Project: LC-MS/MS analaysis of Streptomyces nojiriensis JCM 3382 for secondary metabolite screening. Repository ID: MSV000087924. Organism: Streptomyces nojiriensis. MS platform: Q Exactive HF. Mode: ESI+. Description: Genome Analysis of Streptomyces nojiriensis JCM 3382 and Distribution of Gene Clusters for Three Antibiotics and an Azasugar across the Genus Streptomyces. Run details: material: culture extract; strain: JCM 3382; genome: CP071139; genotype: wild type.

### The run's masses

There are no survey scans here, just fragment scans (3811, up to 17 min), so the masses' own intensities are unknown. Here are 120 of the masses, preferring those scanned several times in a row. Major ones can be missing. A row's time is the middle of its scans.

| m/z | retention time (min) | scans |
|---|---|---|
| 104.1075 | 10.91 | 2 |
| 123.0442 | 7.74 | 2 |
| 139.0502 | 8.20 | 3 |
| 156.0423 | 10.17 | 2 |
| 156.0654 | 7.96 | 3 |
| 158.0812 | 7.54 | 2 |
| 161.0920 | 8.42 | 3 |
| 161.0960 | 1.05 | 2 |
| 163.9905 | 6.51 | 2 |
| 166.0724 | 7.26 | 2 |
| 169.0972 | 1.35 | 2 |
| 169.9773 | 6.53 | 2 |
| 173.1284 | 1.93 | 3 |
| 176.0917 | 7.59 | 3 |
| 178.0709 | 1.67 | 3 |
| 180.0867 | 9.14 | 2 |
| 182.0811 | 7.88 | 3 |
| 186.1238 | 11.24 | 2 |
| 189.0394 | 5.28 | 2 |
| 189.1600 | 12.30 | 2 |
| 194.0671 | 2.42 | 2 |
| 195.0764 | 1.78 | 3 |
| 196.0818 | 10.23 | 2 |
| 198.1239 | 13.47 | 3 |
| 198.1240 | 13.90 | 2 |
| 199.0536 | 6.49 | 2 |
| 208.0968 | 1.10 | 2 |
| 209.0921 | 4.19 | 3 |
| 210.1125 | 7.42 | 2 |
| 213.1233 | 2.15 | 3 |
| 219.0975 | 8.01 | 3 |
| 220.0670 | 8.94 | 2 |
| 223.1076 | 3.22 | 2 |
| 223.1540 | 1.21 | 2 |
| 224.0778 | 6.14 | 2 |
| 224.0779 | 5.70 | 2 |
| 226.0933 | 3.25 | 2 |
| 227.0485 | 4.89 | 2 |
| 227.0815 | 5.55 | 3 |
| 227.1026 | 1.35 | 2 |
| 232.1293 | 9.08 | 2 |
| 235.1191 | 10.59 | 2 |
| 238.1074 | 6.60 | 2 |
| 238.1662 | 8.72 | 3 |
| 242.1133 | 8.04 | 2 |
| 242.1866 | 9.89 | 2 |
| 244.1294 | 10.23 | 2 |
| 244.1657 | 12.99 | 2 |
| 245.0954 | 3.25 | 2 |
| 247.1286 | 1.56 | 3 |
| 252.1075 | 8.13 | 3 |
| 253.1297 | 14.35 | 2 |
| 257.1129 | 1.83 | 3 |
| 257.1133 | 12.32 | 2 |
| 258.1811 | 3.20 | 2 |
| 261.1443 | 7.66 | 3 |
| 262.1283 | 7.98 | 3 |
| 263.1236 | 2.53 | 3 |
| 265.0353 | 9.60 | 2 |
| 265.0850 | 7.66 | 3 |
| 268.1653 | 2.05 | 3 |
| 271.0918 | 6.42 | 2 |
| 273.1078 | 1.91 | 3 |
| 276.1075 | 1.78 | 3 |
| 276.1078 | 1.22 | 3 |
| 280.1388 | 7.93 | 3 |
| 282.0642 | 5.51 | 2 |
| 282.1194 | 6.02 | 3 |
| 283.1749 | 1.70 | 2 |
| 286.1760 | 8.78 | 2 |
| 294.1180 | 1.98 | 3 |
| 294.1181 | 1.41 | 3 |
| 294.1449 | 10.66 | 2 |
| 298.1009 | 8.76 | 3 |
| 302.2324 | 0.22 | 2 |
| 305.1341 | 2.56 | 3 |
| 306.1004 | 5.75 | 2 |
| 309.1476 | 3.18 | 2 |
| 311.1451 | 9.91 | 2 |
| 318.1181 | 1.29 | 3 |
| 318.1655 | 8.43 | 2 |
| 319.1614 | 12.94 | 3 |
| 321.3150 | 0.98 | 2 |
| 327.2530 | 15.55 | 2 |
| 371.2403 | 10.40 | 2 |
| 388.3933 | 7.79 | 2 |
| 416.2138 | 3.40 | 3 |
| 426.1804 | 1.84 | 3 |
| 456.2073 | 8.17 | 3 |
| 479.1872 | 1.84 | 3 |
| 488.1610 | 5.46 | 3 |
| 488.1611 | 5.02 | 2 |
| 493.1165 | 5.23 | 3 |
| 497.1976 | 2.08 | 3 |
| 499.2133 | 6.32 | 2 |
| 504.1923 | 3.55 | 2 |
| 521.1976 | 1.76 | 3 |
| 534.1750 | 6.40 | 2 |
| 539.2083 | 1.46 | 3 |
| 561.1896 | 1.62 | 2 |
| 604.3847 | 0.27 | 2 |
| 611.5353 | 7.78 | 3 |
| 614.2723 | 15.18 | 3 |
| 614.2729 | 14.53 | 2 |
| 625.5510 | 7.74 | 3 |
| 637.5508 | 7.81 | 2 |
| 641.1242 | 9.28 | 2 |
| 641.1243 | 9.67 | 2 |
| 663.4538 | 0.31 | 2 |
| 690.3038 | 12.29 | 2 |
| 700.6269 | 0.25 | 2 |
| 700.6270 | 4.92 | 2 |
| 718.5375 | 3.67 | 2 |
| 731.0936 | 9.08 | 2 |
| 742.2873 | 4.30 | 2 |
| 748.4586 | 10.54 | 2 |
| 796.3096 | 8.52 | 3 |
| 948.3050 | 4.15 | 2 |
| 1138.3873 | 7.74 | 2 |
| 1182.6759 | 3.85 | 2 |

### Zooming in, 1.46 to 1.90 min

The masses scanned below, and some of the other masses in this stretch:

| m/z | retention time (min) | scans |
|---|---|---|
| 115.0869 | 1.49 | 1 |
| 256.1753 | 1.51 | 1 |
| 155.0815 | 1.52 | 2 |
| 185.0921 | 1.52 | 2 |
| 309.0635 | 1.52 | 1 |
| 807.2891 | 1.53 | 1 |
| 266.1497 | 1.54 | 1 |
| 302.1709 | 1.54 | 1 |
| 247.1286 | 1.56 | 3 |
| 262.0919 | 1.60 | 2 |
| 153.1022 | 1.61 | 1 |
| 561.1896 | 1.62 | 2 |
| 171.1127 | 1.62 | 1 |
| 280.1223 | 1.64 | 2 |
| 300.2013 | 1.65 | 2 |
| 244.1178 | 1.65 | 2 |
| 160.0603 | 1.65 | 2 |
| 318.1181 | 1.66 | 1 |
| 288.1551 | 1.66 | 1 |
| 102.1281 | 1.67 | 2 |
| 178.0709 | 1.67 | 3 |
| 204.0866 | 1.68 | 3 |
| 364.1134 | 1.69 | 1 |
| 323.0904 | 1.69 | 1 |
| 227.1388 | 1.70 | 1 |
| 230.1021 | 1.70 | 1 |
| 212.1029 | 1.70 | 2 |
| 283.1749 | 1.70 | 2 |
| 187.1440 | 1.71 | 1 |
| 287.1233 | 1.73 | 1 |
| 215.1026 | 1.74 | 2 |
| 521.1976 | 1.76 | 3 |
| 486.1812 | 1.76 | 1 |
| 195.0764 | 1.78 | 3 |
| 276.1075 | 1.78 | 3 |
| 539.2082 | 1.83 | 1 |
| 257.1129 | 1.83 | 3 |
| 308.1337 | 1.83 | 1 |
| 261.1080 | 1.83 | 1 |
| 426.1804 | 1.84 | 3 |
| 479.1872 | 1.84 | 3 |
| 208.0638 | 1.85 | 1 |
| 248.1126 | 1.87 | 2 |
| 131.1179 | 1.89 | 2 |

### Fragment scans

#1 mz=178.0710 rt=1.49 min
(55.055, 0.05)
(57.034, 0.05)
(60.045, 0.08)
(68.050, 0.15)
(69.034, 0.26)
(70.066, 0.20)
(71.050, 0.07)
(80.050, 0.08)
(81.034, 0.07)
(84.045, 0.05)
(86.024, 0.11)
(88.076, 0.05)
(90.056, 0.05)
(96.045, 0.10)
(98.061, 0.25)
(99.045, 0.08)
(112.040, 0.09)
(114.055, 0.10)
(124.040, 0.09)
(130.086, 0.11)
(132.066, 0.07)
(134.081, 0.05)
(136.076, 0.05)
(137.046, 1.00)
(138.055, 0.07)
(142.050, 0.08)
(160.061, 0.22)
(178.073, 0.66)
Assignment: The ion is C6H12NO5+. Estimated probability 1.00.
Peak formulas, by exact mass: m/z 55.055 C4H7+; m/z 57.034 C3H5O+; m/z 60.045 C2H6NO+; m/z 68.050 C4H6N+; m/z 69.034 C4H5O+; m/z 70.066 C4H8N+; m/z 71.050 C4H7O+; m/z 80.050 C5H6N+; m/z 81.034 C5H5O+; m/z 84.045 C4H6NO+; m/z 86.024 C3H4NO2+; m/z 88.076 C4H10NO+; m/z 90.056 C3H8NO2+; m/z 96.045 C5H6NO+; m/z 98.061 C5H8NO+; m/z 99.045 C5H7O2+; m/z 112.040 C5H6NO2+; m/z 114.055 C5H8NO2+; m/z 124.040 C6H6NO2+; m/z 132.066 C5H10NO3+; m/z 134.081 C5H12NO3+; m/z 137.046 C4H9O5+; m/z 142.050 C6H8NO3+; m/z 160.061 C6H10NO4+; m/z 178.073 C6H12NO5+ precursor

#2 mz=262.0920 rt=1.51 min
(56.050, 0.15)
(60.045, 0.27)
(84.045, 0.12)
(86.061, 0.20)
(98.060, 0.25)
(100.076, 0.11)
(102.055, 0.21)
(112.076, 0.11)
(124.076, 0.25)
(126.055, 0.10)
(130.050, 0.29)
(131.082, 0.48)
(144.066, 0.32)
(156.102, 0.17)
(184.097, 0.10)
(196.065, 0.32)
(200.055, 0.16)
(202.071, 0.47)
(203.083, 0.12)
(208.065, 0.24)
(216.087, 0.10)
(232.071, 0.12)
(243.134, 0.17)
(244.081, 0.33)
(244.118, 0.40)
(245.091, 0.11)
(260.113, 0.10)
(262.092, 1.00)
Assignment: The ion is C10H16NO7+. Estimated probability 0.95.
Peak formulas, by exact mass: m/z 56.050 C3H6N+; m/z 60.045 C2H6NO+; m/z 84.045 C4H6NO+; m/z 86.061 C4H8NO+; m/z 98.060 C5H8NO+; m/z 100.076 C5H10NO+; m/z 102.055 C4H8NO2+; m/z 112.076 C6H10NO+; m/z 124.076 C7H10NO+; m/z 126.055 C6H8NO2+; m/z 130.050 C5H8NO3+; m/z 144.066 C6H10NO3+; m/z 156.102 C8H14NO2+; m/z 184.097 C9H14NO3+; m/z 200.055 C8H10NO5+; m/z 202.071 C8H12NO5+; m/z 216.087 C9H14NO5+; m/z 244.081 C10H14NO6+; m/z 245.091 C10H15NO6+•; m/z 262.092 C10H16NO7+ precursor

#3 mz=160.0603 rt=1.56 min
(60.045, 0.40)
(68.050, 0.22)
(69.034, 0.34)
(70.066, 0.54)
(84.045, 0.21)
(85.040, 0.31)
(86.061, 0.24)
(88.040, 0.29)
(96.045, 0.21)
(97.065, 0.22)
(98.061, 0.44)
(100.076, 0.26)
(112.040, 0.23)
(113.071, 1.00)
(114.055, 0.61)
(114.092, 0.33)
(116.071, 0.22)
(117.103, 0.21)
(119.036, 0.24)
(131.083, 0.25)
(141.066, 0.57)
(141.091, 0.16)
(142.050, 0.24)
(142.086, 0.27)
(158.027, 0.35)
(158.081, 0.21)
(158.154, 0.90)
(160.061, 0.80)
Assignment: Best ion formula, uncertain: C6H10NO4+.

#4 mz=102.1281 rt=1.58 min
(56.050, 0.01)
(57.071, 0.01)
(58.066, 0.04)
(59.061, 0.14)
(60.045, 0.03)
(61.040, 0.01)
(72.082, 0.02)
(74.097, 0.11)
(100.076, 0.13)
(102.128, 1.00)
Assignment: Losses from the precursor: C2H4 to 74.097.

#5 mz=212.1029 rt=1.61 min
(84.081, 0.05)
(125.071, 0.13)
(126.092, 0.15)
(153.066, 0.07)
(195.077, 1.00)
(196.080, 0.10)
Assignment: Likely formula C9H13N3O3 ([M+H]+, ion C9H14N3O3+). Estimated probability 0.91.
Chance of each structure for C9H13N3O3 [M+H]+: 0.21 NC(=O)CC1NC(=O)C2CCCN2C1=O (in silico); 0.79 other
Peak formulas, by exact mass: m/z 84.081 C5H10N+; m/z 125.071 C6H9N2O+; m/z 126.092 C7H12NO+; m/z 153.066 C7H9N2O2+; m/z 195.077 C9H11N2O3+

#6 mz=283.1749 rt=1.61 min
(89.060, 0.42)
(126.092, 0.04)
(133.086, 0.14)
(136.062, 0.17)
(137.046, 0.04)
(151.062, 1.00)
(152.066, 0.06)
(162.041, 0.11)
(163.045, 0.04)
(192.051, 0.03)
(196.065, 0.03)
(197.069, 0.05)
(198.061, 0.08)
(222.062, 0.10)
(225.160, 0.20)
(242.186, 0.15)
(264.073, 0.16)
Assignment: Best ion formula, uncertain: C12H27O7+. Another ion of the same compound would help confirm this. Estimated probability 0.82.
Peak formulas, by exact mass: m/z 89.060 C4H9O2+; m/z 133.086 C6H13O3+; m/z 151.062 C5H11O5+

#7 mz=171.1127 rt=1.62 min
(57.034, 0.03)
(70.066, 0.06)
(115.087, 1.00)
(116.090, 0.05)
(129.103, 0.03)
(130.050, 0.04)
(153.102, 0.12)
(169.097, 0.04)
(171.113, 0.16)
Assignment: The ion is C8H15N2O2+. Estimated probability 1.00.
Peak formulas, by exact mass: m/z 70.066 C4H8N+; m/z 115.087 C5H11N2O+; m/z 153.102 C8H13N2O+; m/z 171.113 C8H15N2O2+ precursor

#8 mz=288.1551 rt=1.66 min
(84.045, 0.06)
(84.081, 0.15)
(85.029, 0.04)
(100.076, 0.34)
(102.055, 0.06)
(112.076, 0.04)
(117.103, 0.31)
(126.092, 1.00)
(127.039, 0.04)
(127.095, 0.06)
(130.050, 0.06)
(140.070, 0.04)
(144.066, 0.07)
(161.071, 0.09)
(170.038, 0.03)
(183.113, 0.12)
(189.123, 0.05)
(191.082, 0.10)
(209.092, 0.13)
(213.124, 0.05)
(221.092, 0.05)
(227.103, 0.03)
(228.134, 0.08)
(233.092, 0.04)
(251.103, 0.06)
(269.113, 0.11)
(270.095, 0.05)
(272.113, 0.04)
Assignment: Likely formula C12H21N3O5 ([M+H]+, ion C12H22N3O5+). Estimated probability 0.96.
Peak formulas, by exact mass: m/z 84.045 C4H6NO+; m/z 84.081 C5H10N+; m/z 100.076 C5H10NO+; m/z 102.055 C4H8NO2+; m/z 112.076 C6H10NO+; m/z 117.103 C5H13N2O+; m/z 126.092 C7H12NO+; m/z 130.050 C5H8NO3+; m/z 144.066 C6H10NO3+; m/z 161.071 C9H9N2O+; m/z 183.113 C9H15N2O2+; m/z 189.123 C8H17N2O3+; m/z 191.082 C10H11N2O2+; m/z 209.092 C10H13N2O3+; m/z 213.124 C10H17N2O3+; m/z 221.092 C11H13N2O3+

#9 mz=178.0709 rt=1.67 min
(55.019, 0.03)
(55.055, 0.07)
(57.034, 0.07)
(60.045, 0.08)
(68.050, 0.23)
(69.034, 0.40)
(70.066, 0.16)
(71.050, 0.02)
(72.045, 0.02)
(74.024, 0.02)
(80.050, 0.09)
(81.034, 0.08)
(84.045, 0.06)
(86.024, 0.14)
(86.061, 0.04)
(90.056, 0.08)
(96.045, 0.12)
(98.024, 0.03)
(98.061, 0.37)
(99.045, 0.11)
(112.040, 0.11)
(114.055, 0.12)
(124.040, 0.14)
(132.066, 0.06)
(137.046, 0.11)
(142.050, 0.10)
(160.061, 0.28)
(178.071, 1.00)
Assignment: Likely formula C6H11NO5 ([M+H]+, ion C6H12NO5+). Estimated probability 0.82.
Peak formulas, by exact mass: m/z 55.019 C3H3O+; m/z 55.055 C4H7+; m/z 57.034 C3H5O+; m/z 60.045 C2H6NO+; m/z 68.050 C4H6N+; m/z 69.034 C4H5O+; m/z 70.066 C4H8N+; m/z 71.050 C4H7O+; m/z 72.045 C3H6NO+; m/z 74.024 C2H4NO2+; m/z 80.050 C5H6N+; m/z 81.034 C5H5O+; m/z 84.045 C4H6NO+; m/z 86.024 C3H4NO2+; m/z 86.061 C4H8NO+; m/z 90.056 C3H8NO2+; m/z 96.045 C5H6NO+; m/z 98.024 C4H4NO2+; m/z 98.061 C5H8NO+; m/z 99.045 C5H7O2+; m/z 112.040 C5H6NO2+; m/z 114.055 C5H8NO2+; m/z 124.040 C6H6NO2+; m/z 132.066 C5H10NO3+; m/z 142.050 C6H8NO3+; m/z 160.061 C6H10NO4+; m/z 178.071 C6H12NO5+ precursor

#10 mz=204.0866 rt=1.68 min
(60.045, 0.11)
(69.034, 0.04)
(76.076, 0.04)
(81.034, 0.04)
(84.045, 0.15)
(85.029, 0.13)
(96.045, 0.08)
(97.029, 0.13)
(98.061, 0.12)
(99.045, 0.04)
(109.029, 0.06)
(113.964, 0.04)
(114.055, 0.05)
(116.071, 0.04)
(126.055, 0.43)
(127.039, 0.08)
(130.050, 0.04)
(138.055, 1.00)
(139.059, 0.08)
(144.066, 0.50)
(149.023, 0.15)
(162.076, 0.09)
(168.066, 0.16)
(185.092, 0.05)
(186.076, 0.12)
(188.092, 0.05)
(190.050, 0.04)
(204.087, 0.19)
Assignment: [M+H-H2O]+ of C8H15NO6; probably N-acetylglucosamine, CC(=O)NC1C(O)OC(CO)C(O)C1O or a near isomer. Estimated probability 0.73.
Chance of each structure for C8H15NO6 [M+H-H2O]+: 0.42 N-acetylglucosamine, CC(=O)NC1C(O)OC(CO)C(O)C1O; 0.05 N-Acetyl-D-Mannosamine, CC(=O)NC(C=O)C(O)C(O)C(O)CO; 0.04 CC(=O)NC1C(O)C(O)OC(CO)C1O; 0.49 other
Peak formulas, by exact mass: m/z 60.045 C2H6NO+; m/z 69.034 C4H5O+; m/z 84.045 C4H6NO+; m/z 85.029 C4H5O2+; m/z 96.045 C5H6NO+; m/z 97.029 C5H5O2+; m/z 98.061 C5H8NO+; m/z 109.029 C6H5O2+; m/z 114.055 C5H8NO2+; m/z 126.055 C6H8NO2+; m/z 127.039 C6H7O3+; m/z 130.050 C5H8NO3+; m/z 138.055 C7H8NO2+; m/z 144.066 C6H10NO3+; m/z 162.076 C6H12NO4+; m/z 168.066 C8H10NO3+; m/z 186.076 C8H12NO4+; m/z 204.087 C8H14NO5+ precursor

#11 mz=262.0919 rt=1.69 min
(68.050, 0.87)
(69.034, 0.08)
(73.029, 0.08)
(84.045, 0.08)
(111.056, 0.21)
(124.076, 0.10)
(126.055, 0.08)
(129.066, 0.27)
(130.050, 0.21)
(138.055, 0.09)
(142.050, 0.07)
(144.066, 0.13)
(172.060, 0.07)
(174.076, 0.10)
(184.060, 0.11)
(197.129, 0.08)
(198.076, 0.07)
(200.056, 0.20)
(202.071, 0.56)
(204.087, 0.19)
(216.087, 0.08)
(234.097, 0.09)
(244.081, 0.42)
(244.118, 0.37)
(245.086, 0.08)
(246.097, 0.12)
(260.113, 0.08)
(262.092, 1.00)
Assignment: The ion is C10H16NO7+. A better scan would help confirm this. Estimated probability 0.90.
Peak formulas, by exact mass: m/z 68.050 C4H6N+; m/z 69.034 C4H5O+; m/z 73.029 C3H5O2+; m/z 84.045 C4H6NO+; m/z 124.076 C7H10NO+; m/z 126.055 C6H8NO2+; m/z 130.050 C5H8NO3+; m/z 138.055 C7H8NO2+; m/z 142.050 C6H8NO3+; m/z 144.066 C6H10NO3+; m/z 172.060 C7H10NO4+; m/z 174.076 C7H12NO4+; m/z 184.060 C8H10NO4+; m/z 198.076 C9H12NO4+; m/z 200.056 C8H10NO5+; m/z 202.071 C8H12NO5+; m/z 204.087 C8H14NO5+; m/z 216.087 C9H14NO5+; m/z 234.097 C9H16NO6+; m/z 244.081 C10H14NO6+; m/z 262.092 C10H16NO7+ precursor

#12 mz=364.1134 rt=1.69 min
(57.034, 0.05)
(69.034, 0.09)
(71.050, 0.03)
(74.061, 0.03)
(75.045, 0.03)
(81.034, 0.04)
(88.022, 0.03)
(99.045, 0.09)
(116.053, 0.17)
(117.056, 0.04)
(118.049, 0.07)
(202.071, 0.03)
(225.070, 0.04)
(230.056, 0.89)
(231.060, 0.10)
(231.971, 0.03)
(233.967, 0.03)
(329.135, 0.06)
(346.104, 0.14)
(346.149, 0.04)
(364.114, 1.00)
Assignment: Losses from the precursor: H2O to 346.104. Small ions: 99.045 C5H7O2+, 81.034 C5H5O+. Tentative formulas, best first: C17H19FN3O3S+ 0.43.

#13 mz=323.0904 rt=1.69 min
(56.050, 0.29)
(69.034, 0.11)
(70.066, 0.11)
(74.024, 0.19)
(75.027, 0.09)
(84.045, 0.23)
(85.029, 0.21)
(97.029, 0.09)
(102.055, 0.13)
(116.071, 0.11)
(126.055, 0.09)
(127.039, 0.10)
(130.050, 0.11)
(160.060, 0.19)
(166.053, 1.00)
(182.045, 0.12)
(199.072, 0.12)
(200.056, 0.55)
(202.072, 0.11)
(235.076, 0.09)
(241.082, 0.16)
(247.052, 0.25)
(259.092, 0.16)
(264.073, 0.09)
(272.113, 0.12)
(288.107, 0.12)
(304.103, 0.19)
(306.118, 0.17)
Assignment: Small ions: 130.050 C5H8NO3+, 127.039 C6H7O3+, 126.055 C6H8NO2+, 116.071 C5H10NO2+, 102.055 C4H8NO2+, 97.029 C5H5O2+, 85.029 C4H5O2+, 84.045 C4H6NO+. Tentative formulas, best first: C11H19N2O7S+ 0.21.

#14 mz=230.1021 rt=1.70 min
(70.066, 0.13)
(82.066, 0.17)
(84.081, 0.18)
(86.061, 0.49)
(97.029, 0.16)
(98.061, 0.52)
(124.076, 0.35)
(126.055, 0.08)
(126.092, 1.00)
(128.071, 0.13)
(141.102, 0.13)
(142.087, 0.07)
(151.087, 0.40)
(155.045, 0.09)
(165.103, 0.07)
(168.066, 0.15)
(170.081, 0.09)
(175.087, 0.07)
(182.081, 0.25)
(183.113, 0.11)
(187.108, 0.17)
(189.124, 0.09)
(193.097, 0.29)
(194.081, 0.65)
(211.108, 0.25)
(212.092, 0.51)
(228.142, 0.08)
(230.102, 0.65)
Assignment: The ion is C10H16NO5+. Estimated probability 0.98.
Peak formulas, by exact mass: m/z 70.066 C4H8N+; m/z 82.066 C5H8N+; m/z 84.081 C5H10N+; m/z 86.061 C4H8NO+; m/z 97.029 C5H5O2+; m/z 98.061 C5H8NO+; m/z 124.076 C7H10NO+; m/z 126.055 C6H8NO2+; m/z 126.092 C7H12NO+; m/z 128.071 C6H10NO2+; m/z 142.087 C7H12NO2+; m/z 168.066 C8H10NO3+; m/z 170.081 C8H12NO3+; m/z 182.081 C9H12NO3+; m/z 194.081 C10H12NO3+; m/z 212.092 C10H14NO4+; m/z 230.102 C10H16NO5+ precursor

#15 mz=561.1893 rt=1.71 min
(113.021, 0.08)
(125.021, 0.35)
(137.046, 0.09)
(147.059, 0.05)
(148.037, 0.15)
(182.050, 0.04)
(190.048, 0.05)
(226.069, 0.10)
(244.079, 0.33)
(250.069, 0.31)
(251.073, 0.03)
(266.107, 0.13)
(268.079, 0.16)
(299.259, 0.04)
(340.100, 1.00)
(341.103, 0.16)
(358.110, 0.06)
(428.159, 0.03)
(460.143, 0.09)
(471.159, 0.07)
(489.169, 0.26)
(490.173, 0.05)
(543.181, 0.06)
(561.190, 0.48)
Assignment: Likely formula C21H34N2O14 ([M+Na]+, ion C21H34N2NaO14+).

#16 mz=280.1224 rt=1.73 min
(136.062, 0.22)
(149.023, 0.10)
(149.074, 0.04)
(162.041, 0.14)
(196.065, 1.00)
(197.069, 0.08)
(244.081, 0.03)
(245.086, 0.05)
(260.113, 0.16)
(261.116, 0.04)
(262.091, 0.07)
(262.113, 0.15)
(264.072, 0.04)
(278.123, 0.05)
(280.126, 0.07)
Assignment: Losses from the precursor: H2O to 262.113. Tentative formulas, best first: C12H18N5OS+ 0.62. The first would be C12H17N5OS as [M+H]+. If C12H18N5OS+: assigned ions: 262.113 C12H16N5S+, 245.086 C12H13N4S+, 196.065 C7H10N5S+, 162.041 C6H4N5O+, 136.062 C5H6N5+.

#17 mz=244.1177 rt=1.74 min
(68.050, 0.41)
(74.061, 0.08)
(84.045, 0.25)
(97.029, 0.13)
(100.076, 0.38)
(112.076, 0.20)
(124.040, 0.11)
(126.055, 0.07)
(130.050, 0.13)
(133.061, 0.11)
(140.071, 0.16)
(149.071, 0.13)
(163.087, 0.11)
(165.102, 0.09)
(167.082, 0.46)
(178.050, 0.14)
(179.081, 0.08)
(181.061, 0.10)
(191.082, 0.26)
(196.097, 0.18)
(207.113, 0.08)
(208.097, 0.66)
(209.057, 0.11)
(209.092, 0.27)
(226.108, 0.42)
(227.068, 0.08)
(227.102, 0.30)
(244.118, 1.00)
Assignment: Best ion formula, uncertain: C11H18NO5+. Estimated probability 0.61.
Peak formulas, by exact mass: m/z 68.050 C4H6N+; m/z 74.061 C3H8NO+; m/z 84.045 C4H6NO+; m/z 97.029 C5H5O2+; m/z 100.076 C5H10NO+; m/z 112.076 C6H10NO+; m/z 124.040 C6H6NO2+; m/z 126.055 C6H8NO2+; m/z 130.050 C5H8NO3+; m/z 140.071 C7H10NO2+; m/z 178.050 C9H8NO3+; m/z 196.097 C10H14NO3+; m/z 208.097 C11H14NO3+; m/z 226.108 C11H16NO4+; m/z 244.118 C11H18NO5+ precursor

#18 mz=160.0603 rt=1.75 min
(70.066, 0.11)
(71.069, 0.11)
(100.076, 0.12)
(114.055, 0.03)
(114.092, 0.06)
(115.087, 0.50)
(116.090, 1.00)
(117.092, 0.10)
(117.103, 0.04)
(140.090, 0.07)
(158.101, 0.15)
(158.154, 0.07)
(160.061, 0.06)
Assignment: Elutes with scan 9, and the two masses fit one molecule, C6H11NO5, as [M+H]+ there and [M+H-H2O]+ here. The ion is then C6H10NO4+.

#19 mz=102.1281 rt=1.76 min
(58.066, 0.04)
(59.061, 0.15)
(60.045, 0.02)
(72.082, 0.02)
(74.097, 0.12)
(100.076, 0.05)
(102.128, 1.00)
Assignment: Likely formula C6H15N ([M+H]+, ion C6H16N+).

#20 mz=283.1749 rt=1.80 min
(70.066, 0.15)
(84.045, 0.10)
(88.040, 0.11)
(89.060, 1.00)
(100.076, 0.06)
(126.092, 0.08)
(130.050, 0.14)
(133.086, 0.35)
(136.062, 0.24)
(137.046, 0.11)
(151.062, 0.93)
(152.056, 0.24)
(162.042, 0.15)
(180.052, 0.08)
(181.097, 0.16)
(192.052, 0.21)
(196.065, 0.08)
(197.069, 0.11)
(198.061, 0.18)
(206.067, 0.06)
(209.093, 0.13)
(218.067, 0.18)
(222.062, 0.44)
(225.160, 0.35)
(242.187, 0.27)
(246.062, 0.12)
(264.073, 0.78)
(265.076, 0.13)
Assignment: Small ions: 151.062 C6H7N4O+, 137.046 C5H5N4O+, 133.086 C6H13O3+, 130.050 C5H8NO3+, 126.092 C7H12NO+, 100.076 C5H10NO+, 89.060 C4H9O2+, 88.040 C3H6NO2+, 84.045 C4H6NO+.

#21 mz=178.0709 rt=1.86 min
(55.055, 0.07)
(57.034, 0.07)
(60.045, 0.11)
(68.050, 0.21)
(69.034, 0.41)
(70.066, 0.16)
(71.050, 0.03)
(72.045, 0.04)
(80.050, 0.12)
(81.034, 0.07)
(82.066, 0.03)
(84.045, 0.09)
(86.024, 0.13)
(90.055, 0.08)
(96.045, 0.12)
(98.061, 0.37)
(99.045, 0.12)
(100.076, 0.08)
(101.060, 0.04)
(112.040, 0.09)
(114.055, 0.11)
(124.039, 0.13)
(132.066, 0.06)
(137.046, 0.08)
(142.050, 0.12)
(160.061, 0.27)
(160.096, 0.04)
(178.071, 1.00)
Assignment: Likely formula C6H11NO5 ([M+H]+, ion C6H12NO5+). Estimated probability 0.82.
Peak formulas, by exact mass: m/z 55.055 C4H7+; m/z 57.034 C3H5O+; m/z 60.045 C2H6NO+; m/z 68.050 C4H6N+; m/z 69.034 C4H5O+; m/z 70.066 C4H8N+; m/z 71.050 C4H7O+; m/z 72.045 C3H6NO+; m/z 80.050 C5H6N+; m/z 81.034 C5H5O+; m/z 82.066 C5H8N+; m/z 84.045 C4H6NO+; m/z 86.024 C3H4NO2+; m/z 90.055 C3H8NO2+; m/z 96.045 C5H6NO+; m/z 98.061 C5H8NO+; m/z 99.045 C5H7O2+; m/z 100.076 C5H10NO+; m/z 101.060 C5H9O2+; m/z 112.040 C5H6NO2+; m/z 114.055 C5H8NO2+; m/z 124.039 C6H6NO2+; m/z 132.066 C5H10NO3+; m/z 137.046 C4H9O5+; m/z 142.050 C6H8NO3+; m/z 160.061 C6H10NO4+; m/z 178.071 C6H12NO5+ precursor

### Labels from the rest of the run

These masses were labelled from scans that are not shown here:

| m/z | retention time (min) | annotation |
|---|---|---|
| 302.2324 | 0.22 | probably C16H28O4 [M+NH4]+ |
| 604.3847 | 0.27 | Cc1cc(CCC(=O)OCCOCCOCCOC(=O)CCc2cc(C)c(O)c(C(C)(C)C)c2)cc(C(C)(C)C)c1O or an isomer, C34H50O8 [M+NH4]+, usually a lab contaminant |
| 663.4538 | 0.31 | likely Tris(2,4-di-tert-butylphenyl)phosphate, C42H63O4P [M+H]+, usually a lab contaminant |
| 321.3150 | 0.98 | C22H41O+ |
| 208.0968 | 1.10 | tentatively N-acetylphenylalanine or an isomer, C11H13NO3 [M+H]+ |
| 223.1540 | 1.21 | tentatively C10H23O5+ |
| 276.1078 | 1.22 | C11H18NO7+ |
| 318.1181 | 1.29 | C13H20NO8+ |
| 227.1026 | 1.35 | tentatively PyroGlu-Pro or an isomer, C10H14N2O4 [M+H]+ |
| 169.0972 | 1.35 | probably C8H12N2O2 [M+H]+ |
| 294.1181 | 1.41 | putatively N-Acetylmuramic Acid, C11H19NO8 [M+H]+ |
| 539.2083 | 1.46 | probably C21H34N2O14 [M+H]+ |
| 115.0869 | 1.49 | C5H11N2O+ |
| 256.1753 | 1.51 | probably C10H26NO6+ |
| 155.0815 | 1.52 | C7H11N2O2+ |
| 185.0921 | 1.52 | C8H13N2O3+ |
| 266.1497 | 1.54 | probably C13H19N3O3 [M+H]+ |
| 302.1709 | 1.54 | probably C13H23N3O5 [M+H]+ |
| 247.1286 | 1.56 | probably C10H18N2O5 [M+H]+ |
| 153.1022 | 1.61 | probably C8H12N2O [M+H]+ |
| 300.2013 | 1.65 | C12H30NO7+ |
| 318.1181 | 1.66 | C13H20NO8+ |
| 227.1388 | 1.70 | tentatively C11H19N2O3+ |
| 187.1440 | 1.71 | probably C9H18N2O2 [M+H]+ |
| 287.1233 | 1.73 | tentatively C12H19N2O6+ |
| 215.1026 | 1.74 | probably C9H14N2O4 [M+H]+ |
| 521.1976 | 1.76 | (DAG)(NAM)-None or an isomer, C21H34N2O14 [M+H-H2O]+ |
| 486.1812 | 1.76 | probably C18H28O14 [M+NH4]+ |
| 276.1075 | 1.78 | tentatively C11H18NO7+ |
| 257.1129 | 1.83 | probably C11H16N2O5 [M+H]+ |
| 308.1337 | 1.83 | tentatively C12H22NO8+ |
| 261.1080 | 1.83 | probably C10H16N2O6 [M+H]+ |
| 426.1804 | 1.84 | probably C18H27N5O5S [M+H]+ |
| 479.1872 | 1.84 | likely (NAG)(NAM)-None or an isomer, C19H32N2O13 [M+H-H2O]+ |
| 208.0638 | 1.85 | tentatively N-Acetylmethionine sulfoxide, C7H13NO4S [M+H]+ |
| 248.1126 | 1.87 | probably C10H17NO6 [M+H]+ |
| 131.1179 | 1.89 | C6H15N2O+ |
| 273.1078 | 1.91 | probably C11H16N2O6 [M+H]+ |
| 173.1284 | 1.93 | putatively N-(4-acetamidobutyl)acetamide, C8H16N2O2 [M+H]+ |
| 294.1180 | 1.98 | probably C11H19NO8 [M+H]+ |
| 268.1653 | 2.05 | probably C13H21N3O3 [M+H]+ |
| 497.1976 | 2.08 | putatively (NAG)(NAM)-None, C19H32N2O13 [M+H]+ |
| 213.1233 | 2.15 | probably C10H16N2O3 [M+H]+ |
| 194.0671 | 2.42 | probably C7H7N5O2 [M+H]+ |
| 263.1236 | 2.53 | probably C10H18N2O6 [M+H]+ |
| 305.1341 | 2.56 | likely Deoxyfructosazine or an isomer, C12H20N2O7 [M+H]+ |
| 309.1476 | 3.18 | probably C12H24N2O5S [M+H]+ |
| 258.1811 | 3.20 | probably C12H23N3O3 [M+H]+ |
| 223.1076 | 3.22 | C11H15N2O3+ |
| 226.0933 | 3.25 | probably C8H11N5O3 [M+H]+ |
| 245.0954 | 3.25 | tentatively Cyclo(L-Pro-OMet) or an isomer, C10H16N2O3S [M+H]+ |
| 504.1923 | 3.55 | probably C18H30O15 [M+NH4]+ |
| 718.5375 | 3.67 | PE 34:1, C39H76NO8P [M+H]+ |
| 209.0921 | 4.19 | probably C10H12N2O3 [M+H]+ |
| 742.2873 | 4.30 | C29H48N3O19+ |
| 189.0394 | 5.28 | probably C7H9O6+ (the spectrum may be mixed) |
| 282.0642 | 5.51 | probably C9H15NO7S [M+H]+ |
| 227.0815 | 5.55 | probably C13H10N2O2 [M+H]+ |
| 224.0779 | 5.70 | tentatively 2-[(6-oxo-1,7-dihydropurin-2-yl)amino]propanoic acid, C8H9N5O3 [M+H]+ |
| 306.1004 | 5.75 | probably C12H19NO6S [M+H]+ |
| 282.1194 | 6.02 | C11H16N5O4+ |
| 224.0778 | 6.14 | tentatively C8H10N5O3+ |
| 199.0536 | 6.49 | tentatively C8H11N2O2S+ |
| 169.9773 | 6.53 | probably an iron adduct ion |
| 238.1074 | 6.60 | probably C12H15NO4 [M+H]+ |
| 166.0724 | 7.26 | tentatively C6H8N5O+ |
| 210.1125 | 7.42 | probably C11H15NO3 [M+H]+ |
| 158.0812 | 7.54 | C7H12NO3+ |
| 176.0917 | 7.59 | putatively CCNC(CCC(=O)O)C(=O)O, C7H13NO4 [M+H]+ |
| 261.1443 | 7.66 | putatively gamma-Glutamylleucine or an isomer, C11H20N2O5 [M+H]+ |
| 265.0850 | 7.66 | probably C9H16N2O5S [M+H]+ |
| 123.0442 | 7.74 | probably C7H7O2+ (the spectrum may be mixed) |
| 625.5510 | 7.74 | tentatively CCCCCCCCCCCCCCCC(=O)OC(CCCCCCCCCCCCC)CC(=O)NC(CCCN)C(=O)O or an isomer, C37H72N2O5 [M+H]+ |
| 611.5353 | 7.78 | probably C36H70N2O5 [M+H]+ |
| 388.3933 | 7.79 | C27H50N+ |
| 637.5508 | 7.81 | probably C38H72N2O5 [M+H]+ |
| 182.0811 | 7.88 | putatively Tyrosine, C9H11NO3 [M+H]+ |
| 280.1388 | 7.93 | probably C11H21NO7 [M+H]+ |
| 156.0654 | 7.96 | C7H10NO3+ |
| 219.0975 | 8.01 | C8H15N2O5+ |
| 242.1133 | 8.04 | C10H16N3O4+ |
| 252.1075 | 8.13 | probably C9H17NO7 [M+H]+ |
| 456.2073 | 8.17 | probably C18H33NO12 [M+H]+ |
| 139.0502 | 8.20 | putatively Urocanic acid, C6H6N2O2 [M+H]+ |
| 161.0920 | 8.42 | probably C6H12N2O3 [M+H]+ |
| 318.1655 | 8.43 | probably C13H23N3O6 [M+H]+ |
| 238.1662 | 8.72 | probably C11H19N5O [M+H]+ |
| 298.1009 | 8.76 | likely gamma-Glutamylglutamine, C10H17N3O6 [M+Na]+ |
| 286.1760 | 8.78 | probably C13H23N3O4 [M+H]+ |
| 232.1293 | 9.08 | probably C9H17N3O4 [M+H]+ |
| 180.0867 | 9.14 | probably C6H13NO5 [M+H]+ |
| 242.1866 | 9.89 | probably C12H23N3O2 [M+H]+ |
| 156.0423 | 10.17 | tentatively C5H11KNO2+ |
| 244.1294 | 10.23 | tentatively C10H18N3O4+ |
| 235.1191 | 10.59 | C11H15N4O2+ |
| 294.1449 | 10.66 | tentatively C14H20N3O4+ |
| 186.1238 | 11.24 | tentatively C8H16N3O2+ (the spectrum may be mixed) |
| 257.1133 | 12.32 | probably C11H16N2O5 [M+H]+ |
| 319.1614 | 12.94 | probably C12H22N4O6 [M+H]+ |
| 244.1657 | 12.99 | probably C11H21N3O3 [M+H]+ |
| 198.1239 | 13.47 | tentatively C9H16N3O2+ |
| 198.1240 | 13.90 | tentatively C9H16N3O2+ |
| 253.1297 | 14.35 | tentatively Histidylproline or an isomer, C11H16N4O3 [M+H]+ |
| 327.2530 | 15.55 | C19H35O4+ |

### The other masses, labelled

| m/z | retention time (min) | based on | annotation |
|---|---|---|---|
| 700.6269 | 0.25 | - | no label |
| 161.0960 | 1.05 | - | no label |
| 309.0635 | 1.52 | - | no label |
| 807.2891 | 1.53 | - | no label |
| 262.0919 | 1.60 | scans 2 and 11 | C10H16NO7+ |
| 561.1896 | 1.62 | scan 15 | probably C21H34N2O14 [M+Na]+ |
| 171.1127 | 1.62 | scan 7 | C8H15N2O2+ |
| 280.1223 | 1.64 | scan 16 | no label |
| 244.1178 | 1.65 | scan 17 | tentatively C11H18NO5+ |
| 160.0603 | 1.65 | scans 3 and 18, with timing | probably [M+H-H2O]+ of the molecule that gives 178.0709 (C6H11NO5) |
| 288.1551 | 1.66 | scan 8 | probably C12H21N3O5 [M+H]+ |
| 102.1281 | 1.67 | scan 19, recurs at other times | probably C6H15N [M+H]+ (perhaps background, or a peak's tail) |
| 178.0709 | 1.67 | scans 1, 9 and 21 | probably C6H11NO5 [M+H]+ |
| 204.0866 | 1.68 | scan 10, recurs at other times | likely N-acetylglucosamine or an isomer, C8H15NO6 [M+H-H2O]+ (perhaps background, or a peak's tail) |
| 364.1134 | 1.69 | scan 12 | no label |
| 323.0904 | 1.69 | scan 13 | no label |
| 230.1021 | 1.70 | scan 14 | C10H16NO5+ |
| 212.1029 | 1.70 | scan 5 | probably C9H13N3O3 [M+H]+ |
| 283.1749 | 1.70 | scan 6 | tentatively C12H27O7+ |
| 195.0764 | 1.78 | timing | probably [M+H-NH3]+ of the molecule that gives 212.1029 (C9H13N3O3) |
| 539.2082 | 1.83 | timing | probably [M+H]+ of the molecule that gives 521.1976 ((DAG)(NAM)-None or an isomer) |
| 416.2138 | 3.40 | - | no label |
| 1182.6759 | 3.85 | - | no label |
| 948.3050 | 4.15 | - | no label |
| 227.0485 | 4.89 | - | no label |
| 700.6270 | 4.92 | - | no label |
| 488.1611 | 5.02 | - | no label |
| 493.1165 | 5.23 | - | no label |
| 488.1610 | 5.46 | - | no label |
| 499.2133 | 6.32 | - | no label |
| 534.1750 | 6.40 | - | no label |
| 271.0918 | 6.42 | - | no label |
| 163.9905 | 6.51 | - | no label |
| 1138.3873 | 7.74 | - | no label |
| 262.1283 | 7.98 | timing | probably [M+H-H2O]+ of the molecule that gives 280.1388 (C11H21NO7) |
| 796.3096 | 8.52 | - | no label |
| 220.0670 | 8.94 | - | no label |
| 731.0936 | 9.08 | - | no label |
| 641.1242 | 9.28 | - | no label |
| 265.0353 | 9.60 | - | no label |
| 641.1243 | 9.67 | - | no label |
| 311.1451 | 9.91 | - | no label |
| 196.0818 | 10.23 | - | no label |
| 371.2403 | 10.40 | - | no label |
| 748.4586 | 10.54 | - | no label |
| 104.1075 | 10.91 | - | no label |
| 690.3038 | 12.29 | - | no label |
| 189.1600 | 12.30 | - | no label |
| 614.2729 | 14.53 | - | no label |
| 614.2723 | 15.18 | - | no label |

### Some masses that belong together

- At 1.67 min, 2 masses probably come from one molecule, C6H11NO5: 178.0709 [M+H]+ and 160.0603 [M+H-H2O]+.
- At 1.70 min, 2 masses probably come from one molecule, C9H13N3O3: 212.1029 [M+H]+ and 195.0764 [M+H-NH3]+.
- At 1.76 min, 2 masses probably come from one molecule, (DAG)(NAM)-None or an isomer (C21H34N2O14): 521.1976 [M+H-H2O]+ and 539.2082 [M+H]+.
- At 7.93 min, 2 masses probably come from one molecule, C11H21NO7: 280.1388 [M+H]+ and 262.1283 [M+H-H2O]+.